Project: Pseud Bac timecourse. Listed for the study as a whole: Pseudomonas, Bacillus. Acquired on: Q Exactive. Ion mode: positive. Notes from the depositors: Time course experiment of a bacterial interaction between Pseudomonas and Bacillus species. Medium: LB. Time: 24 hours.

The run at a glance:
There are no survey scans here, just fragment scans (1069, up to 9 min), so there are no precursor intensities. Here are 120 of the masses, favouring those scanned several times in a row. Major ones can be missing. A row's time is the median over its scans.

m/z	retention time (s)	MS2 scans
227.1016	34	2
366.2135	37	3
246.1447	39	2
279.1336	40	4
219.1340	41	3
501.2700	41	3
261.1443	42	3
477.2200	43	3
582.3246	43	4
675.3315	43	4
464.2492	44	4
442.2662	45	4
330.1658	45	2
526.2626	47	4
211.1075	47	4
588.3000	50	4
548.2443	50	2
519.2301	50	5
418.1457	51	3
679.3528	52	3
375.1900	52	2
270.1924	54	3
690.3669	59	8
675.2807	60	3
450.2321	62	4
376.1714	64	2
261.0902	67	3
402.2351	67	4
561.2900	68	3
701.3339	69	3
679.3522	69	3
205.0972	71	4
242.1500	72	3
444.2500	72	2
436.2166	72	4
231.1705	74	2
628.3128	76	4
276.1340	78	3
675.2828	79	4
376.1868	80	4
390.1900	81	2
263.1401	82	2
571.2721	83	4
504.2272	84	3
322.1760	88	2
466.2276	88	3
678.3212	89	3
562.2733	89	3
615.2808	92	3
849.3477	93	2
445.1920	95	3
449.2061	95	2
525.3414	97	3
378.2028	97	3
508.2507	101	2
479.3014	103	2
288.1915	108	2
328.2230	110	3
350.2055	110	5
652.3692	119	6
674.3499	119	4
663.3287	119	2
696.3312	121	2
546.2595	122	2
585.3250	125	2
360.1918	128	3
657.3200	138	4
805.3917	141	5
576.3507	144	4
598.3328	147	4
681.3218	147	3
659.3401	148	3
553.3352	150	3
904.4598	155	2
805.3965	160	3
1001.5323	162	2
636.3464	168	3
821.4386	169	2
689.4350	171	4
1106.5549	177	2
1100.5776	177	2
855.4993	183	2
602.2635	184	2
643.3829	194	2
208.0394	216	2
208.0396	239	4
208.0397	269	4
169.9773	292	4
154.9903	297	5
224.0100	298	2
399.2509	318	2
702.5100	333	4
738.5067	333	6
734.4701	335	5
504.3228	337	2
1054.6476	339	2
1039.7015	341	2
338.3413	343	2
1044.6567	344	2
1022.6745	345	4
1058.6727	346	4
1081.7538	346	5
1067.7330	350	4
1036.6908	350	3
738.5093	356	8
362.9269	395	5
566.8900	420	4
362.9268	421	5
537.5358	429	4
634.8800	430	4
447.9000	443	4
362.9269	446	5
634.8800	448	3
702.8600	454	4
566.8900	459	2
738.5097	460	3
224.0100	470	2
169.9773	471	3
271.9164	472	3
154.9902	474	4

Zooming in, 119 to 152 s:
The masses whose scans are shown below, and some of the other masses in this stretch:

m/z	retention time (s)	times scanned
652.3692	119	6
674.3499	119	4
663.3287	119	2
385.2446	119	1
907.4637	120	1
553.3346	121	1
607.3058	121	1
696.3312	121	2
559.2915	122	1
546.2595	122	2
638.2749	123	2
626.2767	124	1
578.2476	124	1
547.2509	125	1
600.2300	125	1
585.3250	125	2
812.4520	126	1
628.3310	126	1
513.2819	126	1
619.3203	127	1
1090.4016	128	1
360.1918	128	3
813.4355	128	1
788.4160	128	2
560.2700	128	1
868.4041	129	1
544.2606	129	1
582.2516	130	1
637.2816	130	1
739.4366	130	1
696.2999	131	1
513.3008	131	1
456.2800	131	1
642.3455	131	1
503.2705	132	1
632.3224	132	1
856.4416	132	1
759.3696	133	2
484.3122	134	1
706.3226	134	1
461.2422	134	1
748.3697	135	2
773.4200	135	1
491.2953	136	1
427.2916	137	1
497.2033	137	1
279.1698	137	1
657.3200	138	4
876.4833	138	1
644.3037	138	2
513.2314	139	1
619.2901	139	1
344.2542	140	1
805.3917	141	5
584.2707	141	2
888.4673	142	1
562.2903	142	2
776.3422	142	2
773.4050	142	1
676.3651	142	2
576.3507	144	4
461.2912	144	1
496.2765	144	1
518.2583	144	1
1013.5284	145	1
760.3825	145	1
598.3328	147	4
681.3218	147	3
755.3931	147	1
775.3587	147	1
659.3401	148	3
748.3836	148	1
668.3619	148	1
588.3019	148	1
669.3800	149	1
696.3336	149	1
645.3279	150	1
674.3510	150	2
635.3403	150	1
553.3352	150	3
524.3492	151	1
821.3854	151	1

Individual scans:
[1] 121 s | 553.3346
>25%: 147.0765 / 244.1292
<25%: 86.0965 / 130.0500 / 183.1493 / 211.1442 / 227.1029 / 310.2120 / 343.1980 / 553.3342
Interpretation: [M+H]+ of C26H44N6O7; a weak lead is CC(C)CC(N)C(=O)N1CCCC1C(=O)NC(C(=O)N1CCCC1C(=O)NC(CCC(N)=O)C(=O)O)C(C)C or something close to it.
Assigned peaks: 130.0500 = C5H8NO3+; 147.0765 = C5H11N2O3+; 183.1493 = C10H19N2O+; 211.1442 = C11H19N2O2+; 227.1029 = C10H15N2O4+; 244.1292 = C10H18N3O4+; 553.3342 = precursor

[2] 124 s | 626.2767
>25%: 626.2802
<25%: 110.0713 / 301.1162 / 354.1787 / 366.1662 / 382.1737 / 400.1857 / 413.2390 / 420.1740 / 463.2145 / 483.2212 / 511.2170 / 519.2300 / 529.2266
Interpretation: [M+Na]+ of C29H41N5O9; a weak lead is beta-casochemotide-1, CC(C)C(NC(=O)C1CCCN1C(=O)C(N)Cc1ccc(O)cc1)C(=O)NC(CCC(=O)O)C(=O)N1CCCC1C(=O)O or something close to it. Likely class: Polypeptides.
Assigned peaks: 110.0713 = C5H8N3+; 301.1162 = C14H18N2NaO4+; 413.2390 = C19H33N4O6+; 483.2212 = C23H32N4NaO6+ loss of C6H9NO3; 529.2266 = C24H34N4NaO8+ loss of C5H7NO; 626.2802 = precursor

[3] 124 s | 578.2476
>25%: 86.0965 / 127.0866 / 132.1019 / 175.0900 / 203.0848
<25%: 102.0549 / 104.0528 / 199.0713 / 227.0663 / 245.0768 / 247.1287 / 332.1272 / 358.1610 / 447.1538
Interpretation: C23H40N5O10S+; most likely C23H39N5O10S as [M+H]+. No structure assigned. This scan alone may not settle the call.
Assigned peaks: 86.0965 = C5H12N+; 102.0549 = C4H8NO2+; 104.0528 = C4H10NS+; 127.0866 = C6H11N2O+; 132.1019 = C6H14NO2+; 175.0900 = C7H15N2OS+; 199.0713 = C8H11N2O4+; 227.0663 = C9H11N2O5+; 245.0768 = C9H13N2O6+; 247.1287 = C10H19N2O5+; 332.1272 = C13H22N3O5S+; 358.1610 = C15H24N3O7+; 447.1538 = C17H27N4O8S+ loss of C6H13NO2

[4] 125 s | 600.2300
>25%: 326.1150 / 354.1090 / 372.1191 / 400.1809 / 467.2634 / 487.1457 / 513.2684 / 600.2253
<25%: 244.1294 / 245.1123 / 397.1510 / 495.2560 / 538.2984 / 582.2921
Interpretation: Appears at about the same time as scan 3, and the two masses fit one molecule, C23H39N5O10S, as [M+H]+ there and [M+Na]+ here. The ion is then C23H39N5NaO10S+.
Assigned peaks: 244.1294 = C10H18N3O4+; 487.1457 = C17H28N4NaO9S+ loss of C6H11NO; 600.2253 = precursor

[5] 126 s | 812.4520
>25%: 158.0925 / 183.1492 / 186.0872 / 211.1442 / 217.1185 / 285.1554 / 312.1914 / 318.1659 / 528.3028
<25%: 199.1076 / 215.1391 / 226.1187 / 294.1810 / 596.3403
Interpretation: C36H62N9O12+; most likely C36H61N9O12 as [M+H]+. No structure assigned. Likely class: Polypeptides.
Assigned peaks: 158.0925 = C6H12N3O2+; 183.1492 = C10H19N2O+; 186.0872 = C7H12N3O3+; 199.1076 = C9H15N2O3+; 211.1442 = C11H19N2O2+; 215.1391 = C10H19N2O3+; 217.1185 = C9H17N2O4+; 226.1187 = C10H16N3O3+; 294.1810 = C15H24N3O3+; 312.1914 = C15H26N3O4+; 318.1659 = C13H24N3O6+

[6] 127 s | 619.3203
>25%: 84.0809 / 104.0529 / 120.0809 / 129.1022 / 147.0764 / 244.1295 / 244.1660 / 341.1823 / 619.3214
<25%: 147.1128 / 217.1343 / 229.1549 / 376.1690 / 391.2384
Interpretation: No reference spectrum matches. No formula scored well. By mass alone: 147.1128 C6H15N2O2+, 147.0764 C5H11N2O3+, 129.1022 C6H13N2O+, 120.0809 C8H10N+, 84.0809 C5H10N+. Commonly read as 120.0809 (phenylalanine immonium), 84.0809 (lysine or pipecolate immonium), though other structures fit.

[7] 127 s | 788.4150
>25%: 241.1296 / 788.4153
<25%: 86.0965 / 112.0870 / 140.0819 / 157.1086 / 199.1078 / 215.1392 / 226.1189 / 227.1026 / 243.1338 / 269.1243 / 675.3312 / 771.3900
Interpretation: C33H58N9O13+; most likely C33H57N9O13 as [M+H]+. No structure assigned.
Assigned peaks: 86.0965 = C5H12N+; 112.0870 = C5H10N3+; 140.0819 = C6H10N3O+; 157.1086 = C6H13N4O+; 199.1078 = C9H15N2O3+; 215.1392 = C10H19N2O3+; 226.1189 = C10H16N3O3+; 227.1026 = C10H15N2O4+; 241.1296 = C10H17N4O3+; 269.1243 = C11H17N4O4+; 675.3312 = C27H47N8O12+ loss of C6H11NO; 771.3900 = C33H55N8O13+ loss of NH3; 788.4153 = precursor
Ranked candidates for C33H57N9O13 [M+H]+: CC(C)CC(NC(=O)C(CCC(=O)O)NC(=O)C(CCC(=O)O)NC(=O)C(CC(C)C)NC(=O)C(CCC(=O)O)NC(=O)C(N)CCCN=C(N)N)C(=O)O, p=0.19; none of these, p=0.81

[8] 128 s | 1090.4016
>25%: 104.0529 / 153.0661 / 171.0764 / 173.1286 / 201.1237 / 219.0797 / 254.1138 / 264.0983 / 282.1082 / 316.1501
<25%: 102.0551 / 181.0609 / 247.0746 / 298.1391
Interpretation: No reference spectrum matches. No formula scored well. By mass alone: 173.1286 C8H17N2O2+, 171.0764 C7H11N2O3+, 153.0661 C7H9N2O2+, 102.0551 C4H8NO2+.

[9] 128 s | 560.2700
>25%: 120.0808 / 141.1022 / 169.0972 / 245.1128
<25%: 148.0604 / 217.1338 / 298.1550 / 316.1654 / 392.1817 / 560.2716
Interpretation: Likely CC(N)C(=O)N1CCCC1C(=O)NC(Cc1ccccc1)C(=O)N1CCCC1C(=O)NC(CCC(=O)O)C(=O)O or a close isomer (C27H37N5O8, [M+H]+). Likely class: Polypeptides.
Assigned peaks: 120.0808 = C8H10N+; 141.1022 = C7H13N2O+; 169.0972 = C8H13N2O2+; 217.1338 = C13H17N2O+; 245.1128 = C10H17N2O5+; 316.1654 = C17H22N3O3+; 392.1817 = C19H26N3O6+ loss of C8H12N2O2; 560.2716 = precursor

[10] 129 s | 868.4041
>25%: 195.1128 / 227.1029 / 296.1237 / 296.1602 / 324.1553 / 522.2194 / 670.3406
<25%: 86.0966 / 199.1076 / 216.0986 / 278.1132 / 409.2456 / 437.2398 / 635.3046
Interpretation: C37H58N9O15+; most likely C37H57N9O15 as [M+H]+. No structure assigned.
Assigned peaks: 86.0966 = C5H12N+; 195.1128 = C10H15N2O2+; 199.1076 = C9H15N2O3+; 227.1029 = C10H15N2O4+; 278.1132 = C13H16N3O4+; 296.1237 = C13H18N3O5+; 296.1602 = C14H22N3O4+; 324.1553 = C15H22N3O5+

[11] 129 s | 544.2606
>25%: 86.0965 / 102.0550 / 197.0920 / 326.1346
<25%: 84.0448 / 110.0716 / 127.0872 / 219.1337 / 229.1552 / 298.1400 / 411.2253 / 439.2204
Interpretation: C23H38N5O10+; most likely C23H37N5O10 as [M+H]+. No structure assigned.
Assigned peaks: 84.0448 = C4H6NO+; 86.0965 = C5H12N+; 102.0550 = C4H8NO2+; 110.0716 = C5H8N3+; 127.0872 = C6H11N2O+; 197.0920 = C9H13N2O3+; 219.1337 = C9H19N2O4+; 229.1552 = C11H21N2O3+; 326.1346 = C14H20N3O6+

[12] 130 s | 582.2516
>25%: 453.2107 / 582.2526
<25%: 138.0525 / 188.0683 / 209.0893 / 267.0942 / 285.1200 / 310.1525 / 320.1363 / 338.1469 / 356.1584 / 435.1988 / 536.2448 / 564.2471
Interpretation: Elutes with scan 9, and together they fit one molecule, C27H37N5O8, as [M+H]+ there and [M+Na]+ here. Likely CC(N)C(=O)N1CCCC1C(=O)NC(Cc1ccccc1)C(=O)N1CCCC1C(=O)NC(CCC(=O)O)C(=O)O or a close isomer (C27H37N5O8, [M+Na]+).
Assigned peaks: 138.0525 = C5H9NNaO2+; 188.0683 = C9H11NNaO2+; 209.0893 = C8H14N2NaO3+; 310.1525 = C16H21N3NaO2+; 356.1584 = C17H23N3NaO4+; 453.2107 = C22H30N4NaO5+ loss of C5H7NO3; 582.2526 = precursor

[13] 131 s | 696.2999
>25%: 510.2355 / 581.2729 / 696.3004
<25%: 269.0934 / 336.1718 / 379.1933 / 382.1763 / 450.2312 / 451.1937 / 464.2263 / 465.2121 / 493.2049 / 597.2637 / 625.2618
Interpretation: C28H47N7NaO10S+; most likely C28H47N7O10S as [M+Na]+. No structure assigned. Likely class: Polypeptides.
Assigned peaks: 581.2729 = C24H42N6NaO7S+ loss of C4H5NO3; 625.2618 = C25H42N6NaO9S+ loss of C3H5NO; 696.3004 = precursor

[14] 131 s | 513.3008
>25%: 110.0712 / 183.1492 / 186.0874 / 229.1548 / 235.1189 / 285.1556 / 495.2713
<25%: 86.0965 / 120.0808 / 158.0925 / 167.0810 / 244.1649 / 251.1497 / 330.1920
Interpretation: Tentative composition C23H41N6O7+. Another ion of the same compound would help confirm this.
Assigned peaks: 86.0965 = C5H12N+; 110.0712 = C5H8N3+; 120.0808 = C8H10N+; 158.0925 = C6H12N3O2+; 167.0810 = C8H11N2O2+; 183.1492 = C10H19N2O+; 186.0874 = C7H12N3O3+; 229.1548 = C11H21N2O3+; 235.1189 = C11H15N4O2+; 244.1649 = C11H22N3O3+; 285.1556 = C12H21N4O4+; 330.1920 = C16H28NO6+ loss of C7H13N5O

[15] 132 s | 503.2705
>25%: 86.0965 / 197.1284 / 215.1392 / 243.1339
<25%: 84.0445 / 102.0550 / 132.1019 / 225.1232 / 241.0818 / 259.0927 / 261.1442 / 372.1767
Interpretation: [M+H]+ of C22H38N4O9; a weak lead is CC(C)CC(N)C(=O)NC(CCC(=O)O)C(=O)NC(CCC(=O)O)C(=O)NC(CC(C)C)C(=O)O or something close to it. Likely class: Polypeptides.
Assigned peaks: 84.0445 = C4H6NO+; 86.0965 = C5H12N+; 102.0550 = C4H8NO2+; 132.1019 = C6H14NO2+; 197.1284 = C10H17N2O2+; 215.1392 = C10H19N2O3+; 225.1232 = C11H17N2O3+; 241.0818 = C10H13N2O5+; 243.1339 = C11H19N2O4+; 261.1442 = C11H21N2O5+; 372.1767 = C16H26N3O7+ loss of C6H13NO2
Ranked candidates for C22H38N4O9 [M+H]+: CC(C)CC(N)C(=O)NC(CCC(=O)O)C(=O)NC(CCC(=O)O)C(=O)NC(CC(C)C)C(=O)O, p=0.34; none of these, p=0.66

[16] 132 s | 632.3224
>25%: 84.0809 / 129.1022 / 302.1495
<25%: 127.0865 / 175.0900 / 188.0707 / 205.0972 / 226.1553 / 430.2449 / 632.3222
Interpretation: Likely CSCCC(NC(=O)C(C)N)C(=O)NC(CCCCN)C(=O)N1CCCC1C(=O)NC(Cc1c[nH]c2ccccc12)C(=O)O or a close isomer (C30H45N7O6S, [M+H]+). Likely class: Polypeptides.
Assigned peaks: 84.0809 = C5H10N+; 127.0865 = C6H11N2O+; 129.1022 = C6H13N2O+; 175.0900 = C7H15N2OS+; 205.0972 = C11H13N2O2+; 632.3222 = precursor

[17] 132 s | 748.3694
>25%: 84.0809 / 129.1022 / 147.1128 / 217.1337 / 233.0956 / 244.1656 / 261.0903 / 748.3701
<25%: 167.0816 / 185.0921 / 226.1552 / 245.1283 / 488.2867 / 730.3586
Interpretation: Likely CSCCC(NC(=O)C(N)CCC(=O)O)C(=O)N1CCCC1C(=O)NC(Cc1ccccc1)C(=O)N1CCCC1C(=O)NC(CCCCN)C(=O)O or a close isomer (C35H53N7O9S, [M+H]+). Likely class: Polypeptides.
Assigned peaks: 84.0809 = C5H10N+; 129.1022 = C6H13N2O+; 147.1128 = C6H15N2O2+; 167.0816 = C8H11N2O2+; 185.0921 = C8H13N2O3+; 217.1337 = C13H17N2O+; 226.1552 = C11H20N3O2+; 244.1656 = C11H22N3O3+; 245.1283 = C14H17N2O2+; 730.3586 = C35H52N7O8S+ loss of H2O; 748.3701 = precursor

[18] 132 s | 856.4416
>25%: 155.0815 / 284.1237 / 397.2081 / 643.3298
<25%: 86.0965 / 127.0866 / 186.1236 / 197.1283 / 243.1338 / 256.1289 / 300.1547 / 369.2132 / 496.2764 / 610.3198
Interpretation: C37H62N9O14+; most likely C37H61N9O14 as [M+H]+. No structure assigned. Likely class: Carboxylic acids and derivatives.
Assigned peaks: 86.0965 = C5H12N+; 127.0866 = C6H11N2O+; 155.0815 = C7H11N2O2+; 186.1236 = C8H16N3O2+; 197.1283 = C10H17N2O2+; 243.1338 = C11H19N2O4+; 256.1289 = C11H18N3O4+; 284.1237 = C12H18N3O5+; 300.1547 = C13H22N3O5+; 643.3298 = C28H47N6O11+

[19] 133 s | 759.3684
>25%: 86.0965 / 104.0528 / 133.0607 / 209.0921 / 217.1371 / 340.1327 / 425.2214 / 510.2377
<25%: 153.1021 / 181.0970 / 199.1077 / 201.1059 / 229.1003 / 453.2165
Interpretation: Tentative composition C32H55N8O11S+.
Assigned peaks: 86.0965 = C5H12N+; 104.0528 = C4H10NS+; 133.0607 = C4H9N2O3+; 153.1021 = C8H13N2O+; 217.1371 = C10H21N2OS+
Ranked candidates for C32H54N8O11S [M+H]+: CSCCC(NC(=O)C1CCCN1C(=O)C(N)CCC(=O)O)C(=O)NC(CC(C)C)C(=O)NCC(=O)NC(C(=O)NC(CC(N)=O)C(=O)O)C(C)C (in silico), p=0.16; none of these, p=0.84

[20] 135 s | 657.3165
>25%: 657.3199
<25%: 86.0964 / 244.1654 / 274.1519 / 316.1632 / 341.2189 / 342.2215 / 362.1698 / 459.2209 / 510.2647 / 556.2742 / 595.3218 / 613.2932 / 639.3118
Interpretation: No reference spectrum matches. No formula scored well. By mass alone: 86.0964 C5H12N+. Commonly read as 86.0964 (leucine or isoleucine immonium), though other structures fit.

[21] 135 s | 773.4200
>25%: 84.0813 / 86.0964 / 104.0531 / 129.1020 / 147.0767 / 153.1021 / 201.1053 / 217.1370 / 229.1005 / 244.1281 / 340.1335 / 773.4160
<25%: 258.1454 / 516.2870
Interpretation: Tentative composition C33H58N9O12+. What was isolated is the M+1 isotope of that ion.

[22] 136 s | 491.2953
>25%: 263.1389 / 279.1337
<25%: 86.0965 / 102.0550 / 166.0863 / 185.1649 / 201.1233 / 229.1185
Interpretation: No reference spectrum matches. Formula candidates: C27H43N2O4S+ 0.12.

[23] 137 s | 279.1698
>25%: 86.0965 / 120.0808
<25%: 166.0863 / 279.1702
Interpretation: [M+H]+ of C15H22N2O3; a weak lead is H-Leu-Phe-OH, CC(C)CC(N)C(=O)NC(Cc1ccccc1)C(=O)O or something close to it. Likely class: Carboxylic acids and derivatives.
Assigned peaks: 86.0965 = C5H12N+ loss of C10H11NO3; 120.0808 = C8H10N+ loss of C7H13NO3; 166.0863 = C9H12NO2+ loss of C6H11NO; 279.1702 = precursor

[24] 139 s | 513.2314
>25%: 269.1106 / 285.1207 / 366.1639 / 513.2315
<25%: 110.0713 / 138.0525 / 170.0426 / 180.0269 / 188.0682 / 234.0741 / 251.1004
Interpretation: Tentative composition C24H34N4NaO7+.
Assigned peaks: 110.0713 = C5H8N3+; 138.0525 = C5H9NNaO2+; 170.0426 = C5H9NNaO4+; 180.0269 = C6H7NNaO4+; 188.0682 = C9H11NNaO2+; 234.0741 = C10H13NNaO4+; 251.1004 = C10H16N2NaO4+; 269.1106 = C10H18N2NaO5+; 285.1207 = C14H18N2NaO3+; 366.1639 = C15H25N3NaO6+ loss of C9H9NO; 513.2315 = precursor
Ranked candidates for C24H34N4O7 [M+Na]+: CC(C)C(N)C(=O)NC(CCC(=O)O)C(=O)N1CCCC1C(=O)NC(Cc1ccccc1)C(=O)O (in silico), p=0.20; none of these, p=0.80

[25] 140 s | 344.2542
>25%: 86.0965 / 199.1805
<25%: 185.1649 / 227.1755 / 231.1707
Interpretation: C17H34N3O4+; most likely C17H33N3O4 as [M+H]+. No structure assigned.
Assigned peaks: 86.0965 = C5H12N+; 185.1649 = C10H21N2O+ loss of C7H13NO3; 199.1805 = C11H23N2O+ loss of C6H11NO3; 227.1755 = C12H23N2O2+ loss of C5H11NO2; 231.1707 = C11H23N2O3+ loss of C6H11NO
Ranked candidates for C17H33N3O4 [M+H]+: Ile-Ile-Val, CCC(C)C(N)C(=O)NC(C(=O)NC(C(=O)O)C(C)C)C(C)CC, p=0.18; Leu-Ile-Val, CCC(C)C(NC(=O)C(N)CC(C)C)C(=O)NC(C(=O)O)C(C)C, p=0.07; Ile-Leu-Val, CCC(C)C(N)C(=O)NC(CC(C)C)C(=O)NC(C(=O)O)C(C)C, p=0.07; Leu-Leu-Val, CC(C)CC(N)C(=O)NC(CC(C)C)C(=O)NC(C(=O)O)C(C)C, p=0.05; none of these, p=0.63

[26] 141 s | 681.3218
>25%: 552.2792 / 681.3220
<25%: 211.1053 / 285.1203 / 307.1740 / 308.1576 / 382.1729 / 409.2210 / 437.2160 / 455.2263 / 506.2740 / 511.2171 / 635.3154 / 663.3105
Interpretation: [M+Na]+ of C32H46N6O9; a weak lead is CC(NC(=O)C(N)C(C)C)C(=O)N1CCCC1C(=O)NC(Cc1ccccc1)C(=O)N1CCCC1C(=O)NC(CCC(=O)O)C(=O)O or something close to it.
Assigned peaks: 211.1053 = C8H16N2NaO3+; 552.2792 = C27H39N5NaO6+ loss of C5H7NO3; 635.3154 = C31H44N6NaO7+ loss of CH2O2; 663.3105 = C32H44N6NaO8+ loss of H2O; 681.3220 = precursor
Ranked candidates for C32H46N6O9 [M+Na]+: CC(NC(=O)C(N)C(C)C)C(=O)N1CCCC1C(=O)NC(Cc1ccccc1)C(=O)N1CCCC1C(=O)NC(CCC(=O)O)C(=O)O, p=0.35; none of these, p=0.65

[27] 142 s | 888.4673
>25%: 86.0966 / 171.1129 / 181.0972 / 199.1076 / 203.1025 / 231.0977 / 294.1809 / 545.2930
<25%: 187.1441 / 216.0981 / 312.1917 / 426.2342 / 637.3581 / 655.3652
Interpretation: C38H66N9O15+; most likely C38H65N9O15 as [M+H]+. No structure assigned. Likely class: Polypeptides.
Assigned peaks: 86.0966 = C5H12N+; 171.1129 = C8H15N2O2+; 181.0972 = C9H13N2O2+; 187.1441 = C9H19N2O2+; 199.1076 = C9H15N2O3+; 203.1025 = C8H15N2O4+; 216.0981 = C8H14N3O4+; 231.0977 = C9H15N2O5+; 294.1809 = C15H24N3O3+; 312.1917 = C15H26N3O4+

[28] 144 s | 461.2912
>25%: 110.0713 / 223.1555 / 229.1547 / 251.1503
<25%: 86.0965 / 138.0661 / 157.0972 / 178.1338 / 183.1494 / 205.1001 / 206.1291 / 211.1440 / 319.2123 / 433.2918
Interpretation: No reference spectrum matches. No formula scored well. By mass alone: 157.0972 C7H13N2O2+, 138.0661 C6H8N3O+, 110.0713 C5H8N3+, 86.0965 C5H12N+. Commonly read as 110.0713 (histidine immonium), though other structures fit.

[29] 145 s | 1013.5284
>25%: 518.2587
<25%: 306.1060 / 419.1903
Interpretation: Tentative composition C46H74N10NaO14+.

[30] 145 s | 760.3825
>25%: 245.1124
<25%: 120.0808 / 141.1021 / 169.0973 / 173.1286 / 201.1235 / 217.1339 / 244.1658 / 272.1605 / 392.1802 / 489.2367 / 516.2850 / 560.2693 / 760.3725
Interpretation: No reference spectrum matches. No formula scored well. By mass alone: 173.1286 C8H17N2O2+, 141.1021 C7H13N2O+, 120.0808 C8H10N+.

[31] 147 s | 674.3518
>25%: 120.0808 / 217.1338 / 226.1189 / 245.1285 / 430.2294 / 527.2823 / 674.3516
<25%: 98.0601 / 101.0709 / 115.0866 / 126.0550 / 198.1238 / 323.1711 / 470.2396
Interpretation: Likely CC(C)C(NC(=O)C(CO)NC(=O)C(CCC(N)=O)NC(=O)C1CCCN1C(=O)C1CCCN1C(=O)C(N)Cc1ccccc1)C(=O)O or a close isomer (C32H47N7O9, [M+H]+). Likely class: Polypeptides.
Assigned peaks: 98.0601 = C5H8NO+; 101.0709 = C4H9N2O+; 115.0866 = C5H11N2O+; 120.0808 = C8H10N+; 126.0550 = C6H8NO2+; 198.1238 = C9H16N3O2+; 217.1338 = C13H17N2O+; 226.1189 = C10H16N3O3+; 245.1285 = C14H17N2O2+; 430.2294 = C18H32N5O7+; 527.2823 = C23H39N6O8+ loss of C9H9NO; 674.3516 = precursor

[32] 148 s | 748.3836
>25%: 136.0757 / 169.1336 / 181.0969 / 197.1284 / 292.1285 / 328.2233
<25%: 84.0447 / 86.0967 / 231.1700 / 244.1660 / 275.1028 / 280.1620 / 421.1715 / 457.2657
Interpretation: [M+H]+ of C35H53N7O11; a weak lead is CC(C)CC(NC(=O)C(NC(=O)C1CCCN1C(=O)C(CCC(=O)O)NC(=O)C(CCC(N)=O)NC(=O)C(N)Cc1ccc(O)cc1)C(C)C)C(=O)O or something close to it. Likely class: Carboxylic acids and derivatives.
Assigned peaks: 84.0447 = C4H6NO+; 86.0967 = C5H12N+; 136.0757 = C8H10NO+; 169.1336 = C9H17N2O+; 181.0969 = C9H13N2O2+; 197.1284 = C10H17N2O2+; 231.1700 = C11H23N2O3+; 244.1660 = C11H22N3O3+; 275.1028 = C14H15N2O4+; 280.1620 = C9H22N5O5+; 292.1285 = C14H18N3O4+
Ranked candidates for C35H53N7O11 [M+H]+: CC(C)CC(NC(=O)C(NC(=O)C1CCCN1C(=O)C(CCC(=O)O)NC(=O)C(CCC(N)=O)NC(=O)C(N)Cc1ccc(O)cc1)C(C)C)C(=O)O, p=0.37; none of these, p=0.63

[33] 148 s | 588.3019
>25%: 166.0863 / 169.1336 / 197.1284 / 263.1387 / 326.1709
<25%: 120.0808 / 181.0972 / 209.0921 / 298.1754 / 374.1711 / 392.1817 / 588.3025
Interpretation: Likely CC(C)C(NC(=O)C1CCCN1)C(=O)NC(CCC(=O)O)C(=O)N1CCCC1C(=O)NC(Cc1ccccc1)C(=O)O or a close isomer (C29H41N5O8, [M+H]+). Likely class: Polypeptides.
Assigned peaks: 120.0808 = C8H10N+; 166.0863 = C9H12NO2+; 169.1336 = C9H17N2O+; 181.0972 = C9H13N2O2+; 197.1284 = C10H17N2O2+; 209.0921 = C10H13N2O3+; 263.1387 = C14H19N2O3+; 326.1709 = C15H24N3O5+; 374.1711 = C19H24N3O5+; 392.1817 = C19H26N3O6+ loss of C10H16N2O2; 588.3025 = precursor

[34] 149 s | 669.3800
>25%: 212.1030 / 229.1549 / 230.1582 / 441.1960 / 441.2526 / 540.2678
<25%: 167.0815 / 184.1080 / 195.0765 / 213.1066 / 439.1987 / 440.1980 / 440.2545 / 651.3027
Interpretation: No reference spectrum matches. No formula scored well. By mass alone: 167.0815 C8H11N2O2+.

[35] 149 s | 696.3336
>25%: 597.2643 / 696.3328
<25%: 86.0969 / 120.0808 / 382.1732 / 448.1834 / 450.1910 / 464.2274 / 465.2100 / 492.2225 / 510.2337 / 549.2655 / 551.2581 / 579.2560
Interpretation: Comes out with scan 31, and together they fit one molecule, C32H47N7O9, as [M+H]+ there and [M+Na]+ here. [M+Na]+ of C32H47N7O9; a weak lead is CC(C)C(NC(=O)C(CO)NC(=O)C(CCC(N)=O)NC(=O)C1CCCN1C(=O)C1CCCN1C(=O)C(N)Cc1ccccc1)C(=O)O or something close to it.
Assigned peaks: 120.0808 = C8H10N+; 551.2581 = C26H36N6NaO6+ loss of C6H11NO3; 597.2643 = C27H38N6NaO8+ loss of C5H9NO; 696.3328 = precursor

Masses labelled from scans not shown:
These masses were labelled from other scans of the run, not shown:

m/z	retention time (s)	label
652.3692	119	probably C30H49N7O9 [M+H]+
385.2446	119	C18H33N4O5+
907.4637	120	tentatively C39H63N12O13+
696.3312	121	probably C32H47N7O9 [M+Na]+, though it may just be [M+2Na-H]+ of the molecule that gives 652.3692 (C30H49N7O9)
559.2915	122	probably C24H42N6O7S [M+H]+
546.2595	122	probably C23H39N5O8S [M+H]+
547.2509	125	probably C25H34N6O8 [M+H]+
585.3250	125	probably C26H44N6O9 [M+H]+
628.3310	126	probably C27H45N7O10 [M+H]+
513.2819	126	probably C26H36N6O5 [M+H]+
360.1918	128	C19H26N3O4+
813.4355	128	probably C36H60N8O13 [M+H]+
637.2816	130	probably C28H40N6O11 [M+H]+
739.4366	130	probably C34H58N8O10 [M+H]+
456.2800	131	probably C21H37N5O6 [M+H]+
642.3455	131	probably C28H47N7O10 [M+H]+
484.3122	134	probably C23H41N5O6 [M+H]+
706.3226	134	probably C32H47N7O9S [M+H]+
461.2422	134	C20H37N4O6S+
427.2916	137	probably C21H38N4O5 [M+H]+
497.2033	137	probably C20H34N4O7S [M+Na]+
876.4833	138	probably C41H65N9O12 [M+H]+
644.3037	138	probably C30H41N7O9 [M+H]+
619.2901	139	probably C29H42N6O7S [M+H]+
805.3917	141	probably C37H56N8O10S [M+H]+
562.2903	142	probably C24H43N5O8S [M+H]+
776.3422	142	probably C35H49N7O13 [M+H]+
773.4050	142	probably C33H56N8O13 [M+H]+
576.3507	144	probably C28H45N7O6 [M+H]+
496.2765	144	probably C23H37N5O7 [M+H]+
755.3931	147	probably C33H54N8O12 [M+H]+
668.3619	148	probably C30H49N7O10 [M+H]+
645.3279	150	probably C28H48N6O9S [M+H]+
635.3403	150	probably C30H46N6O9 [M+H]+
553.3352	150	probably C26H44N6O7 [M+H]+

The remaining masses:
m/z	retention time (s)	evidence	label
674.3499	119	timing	probably [M+Na]+ of the molecule that gives 652.3692 (C30H49N7O9)
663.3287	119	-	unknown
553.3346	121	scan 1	tentatively CC(C)CC(N)C(=O)N1CCCC1C(=O)NC(C(=O)N1CCCC1C(=O)NC(CCC(N)=O)C(=O)O)C(C)C or an isomer, C26H44N6O7 [M+H]+
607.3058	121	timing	probably [M+Na]+ of the molecule that gives 585.3250 (C26H44N6O9)
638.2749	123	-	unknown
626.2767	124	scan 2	tentatively beta-casochemotide-1 or an isomer, C29H41N5O9 [M+Na]+
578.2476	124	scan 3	probably C23H39N5O10S [M+H]+
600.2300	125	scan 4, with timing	probably [M+Na]+ of the molecule that gives 578.2476 (C23H39N5O10S)
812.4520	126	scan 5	probably C36H61N9O12 [M+H]+
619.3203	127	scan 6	unknown
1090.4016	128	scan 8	unknown
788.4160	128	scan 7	probably C33H57N9O13 [M+H]+
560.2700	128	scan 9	likely CC(N)C(=O)N1CCCC1C(=O)NC(Cc1ccccc1)C(=O)N1CCCC1C(=O)NC(CCC(=O)O)C(=O)O or an isomer, C27H37N5O8 [M+H]+
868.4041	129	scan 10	probably C37H57N9O15 [M+H]+
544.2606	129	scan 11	probably C23H37N5O10 [M+H]+
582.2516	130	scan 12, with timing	probably [M+Na]+ of the molecule that gives 560.2700 (C27H37N5O8)
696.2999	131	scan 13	probably C28H47N7O10S [M+Na]+
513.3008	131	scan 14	tentatively C23H41N6O7+
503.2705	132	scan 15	tentatively CC(C)CC(N)C(=O)NC(CCC(=O)O)C(=O)NC(CCC(=O)O)C(=O)NC(CC(C)C)C(=O)O or an isomer, C22H38N4O9 [M+H]+
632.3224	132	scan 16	likely CSCCC(NC(=O)C(C)N)C(=O)NC(CCCCN)C(=O)N1CCCC1C(=O)NC(Cc1c[nH]c2ccccc12)C(=O)O or an isomer, C30H45N7O6S [M+H]+
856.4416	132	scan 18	probably C37H61N9O14 [M+H]+
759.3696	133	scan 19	tentatively C32H55N8O11S+
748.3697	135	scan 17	likely CSCCC(NC(=O)C(N)CCC(=O)O)C(=O)N1CCCC1C(=O)NC(Cc1ccccc1)C(=O)N1CCCC1C(=O)NC(CCCCN)C(=O)O or an isomer, C35H53N7O9S [M+H]+
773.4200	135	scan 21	perhaps an isotope peak of C33H58N9O12+
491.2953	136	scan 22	unknown
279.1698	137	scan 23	tentatively H-Leu-Phe-OH or an isomer, C15H22N2O3 [M+H]+
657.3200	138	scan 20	unknown
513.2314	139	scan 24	tentatively C24H34N4NaO7+
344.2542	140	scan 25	probably C17H33N3O4 [M+H]+
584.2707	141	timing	probably [M+Na]+ of the molecule that gives 562.2903 (C24H43N5O8S)
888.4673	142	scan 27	probably C38H65N9O15 [M+H]+
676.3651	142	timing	probably [M+NH4]+ of the molecule that gives 681.3218 (C32H46N6O9)
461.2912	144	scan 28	unknown
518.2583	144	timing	probably [M+Na]+ of the molecule that gives 496.2765 (C23H37N5O7)
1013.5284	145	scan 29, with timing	probably [2M+Na]+ of the molecule that gives 496.2765 (C23H37N5O7)
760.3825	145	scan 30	unknown
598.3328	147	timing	probably [M+Na]+ of the molecule that gives 576.3507 (C28H45N7O6)
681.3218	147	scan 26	tentatively CC(NC(=O)C(N)C(C)C)C(=O)N1CCCC1C(=O)NC(Cc1ccccc1)C(=O)N1CCCC1C(=O)NC(CCC(=O)O)C(=O)O or an isomer, C32H46N6O9 [M+Na]+
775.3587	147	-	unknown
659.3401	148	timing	probably [M+H]+ of the molecule that gives 681.3218 (C32H46N6O9)
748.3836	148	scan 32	tentatively CC(C)CC(NC(=O)C(NC(=O)C1CCCN1C(=O)C(CCC(=O)O)NC(=O)C(CCC(N)=O)NC(=O)C(N)Cc1ccc(O)cc1)C(C)C)C(=O)O or an isomer, C35H53N7O11 [M+H]+
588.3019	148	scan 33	likely CC(C)C(NC(=O)C1CCCN1)C(=O)NC(CCC(=O)O)C(=O)N1CCCC1C(=O)NC(Cc1ccccc1)C(=O)O or an isomer, C29H41N5O8 [M+H]+
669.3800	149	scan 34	unknown
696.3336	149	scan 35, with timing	probably [M+Na]+ of the molecule that gives 674.3510 (C32H47N7O9)
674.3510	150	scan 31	likely CC(C)C(NC(=O)C(CO)NC(=O)C(CCC(N)=O)NC(=O)C1CCCN1C(=O)C1CCCN1C(=O)C(N)Cc1ccccc1)C(=O)O or an isomer, C32H47N7O9 [M+H]+
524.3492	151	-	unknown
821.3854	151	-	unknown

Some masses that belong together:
- At 119 s, 2 masses probably come from one molecule, C30H49N7O9: 652.3692 [M+H]+ and 674.3499 [M+Na]+.
- At 124 s, 2 masses probably come from one molecule, C23H39N5O10S: 578.2476 [M+H]+ and 600.2300 [M+Na]+.
- At 125 s, 2 masses probably come from one molecule, C26H44N6O9: 585.3250 [M+H]+ and 607.3058 [M+Na]+.
- At 128 s, 2 masses probably come from one molecule, likely CC(N)C(=O)N1CCCC1C(=O)NC(Cc1ccccc1)C(=O)N1CCCC1C(=O)NC(CCC(=O)O)C(=O)O or an isomer (C27H37N5O8): 560.2700 [M+H]+ and 582.2516 [M+Na]+.
- At 142 s, 2 masses probably come from one molecule, C24H43N5O8S: 562.2903 [M+H]+ and 584.2707 [M+Na]+.
- At 144 s, 2 masses probably come from one molecule, C28H45N7O6: 576.3507 [M+H]+ and 598.3328 [M+Na]+.
- At 144 s, 3 masses probably come from one molecule, C23H37N5O7: 496.2765 [M+H]+, 518.2583 [M+Na]+ and 1013.5284 [2M+Na]+.
- At 147 s, 3 masses probably come from one molecule, tentatively CC(NC(=O)C(N)C(C)C)C(=O)N1CCCC1C(=O)NC(Cc1ccccc1)C(=O)N1CCCC1C(=O)NC(CCC(=O)O)C(=O)O or an isomer (C32H46N6O9): 681.3218 [M+Na]+, 659.3401 [M+H]+ and 676.3651 [M+NH4]+.
- At 150 s, 2 masses probably come from one molecule, likely CC(C)C(NC(=O)C(CO)NC(=O)C(CCC(N)=O)NC(=O)C1CCCN1C(=O)C1CCCN1C(=O)C(N)Cc1ccccc1)C(=O)O or an isomer (C32H47N7O9): 674.3510 [M+H]+ and 696.3336 [M+Na]+.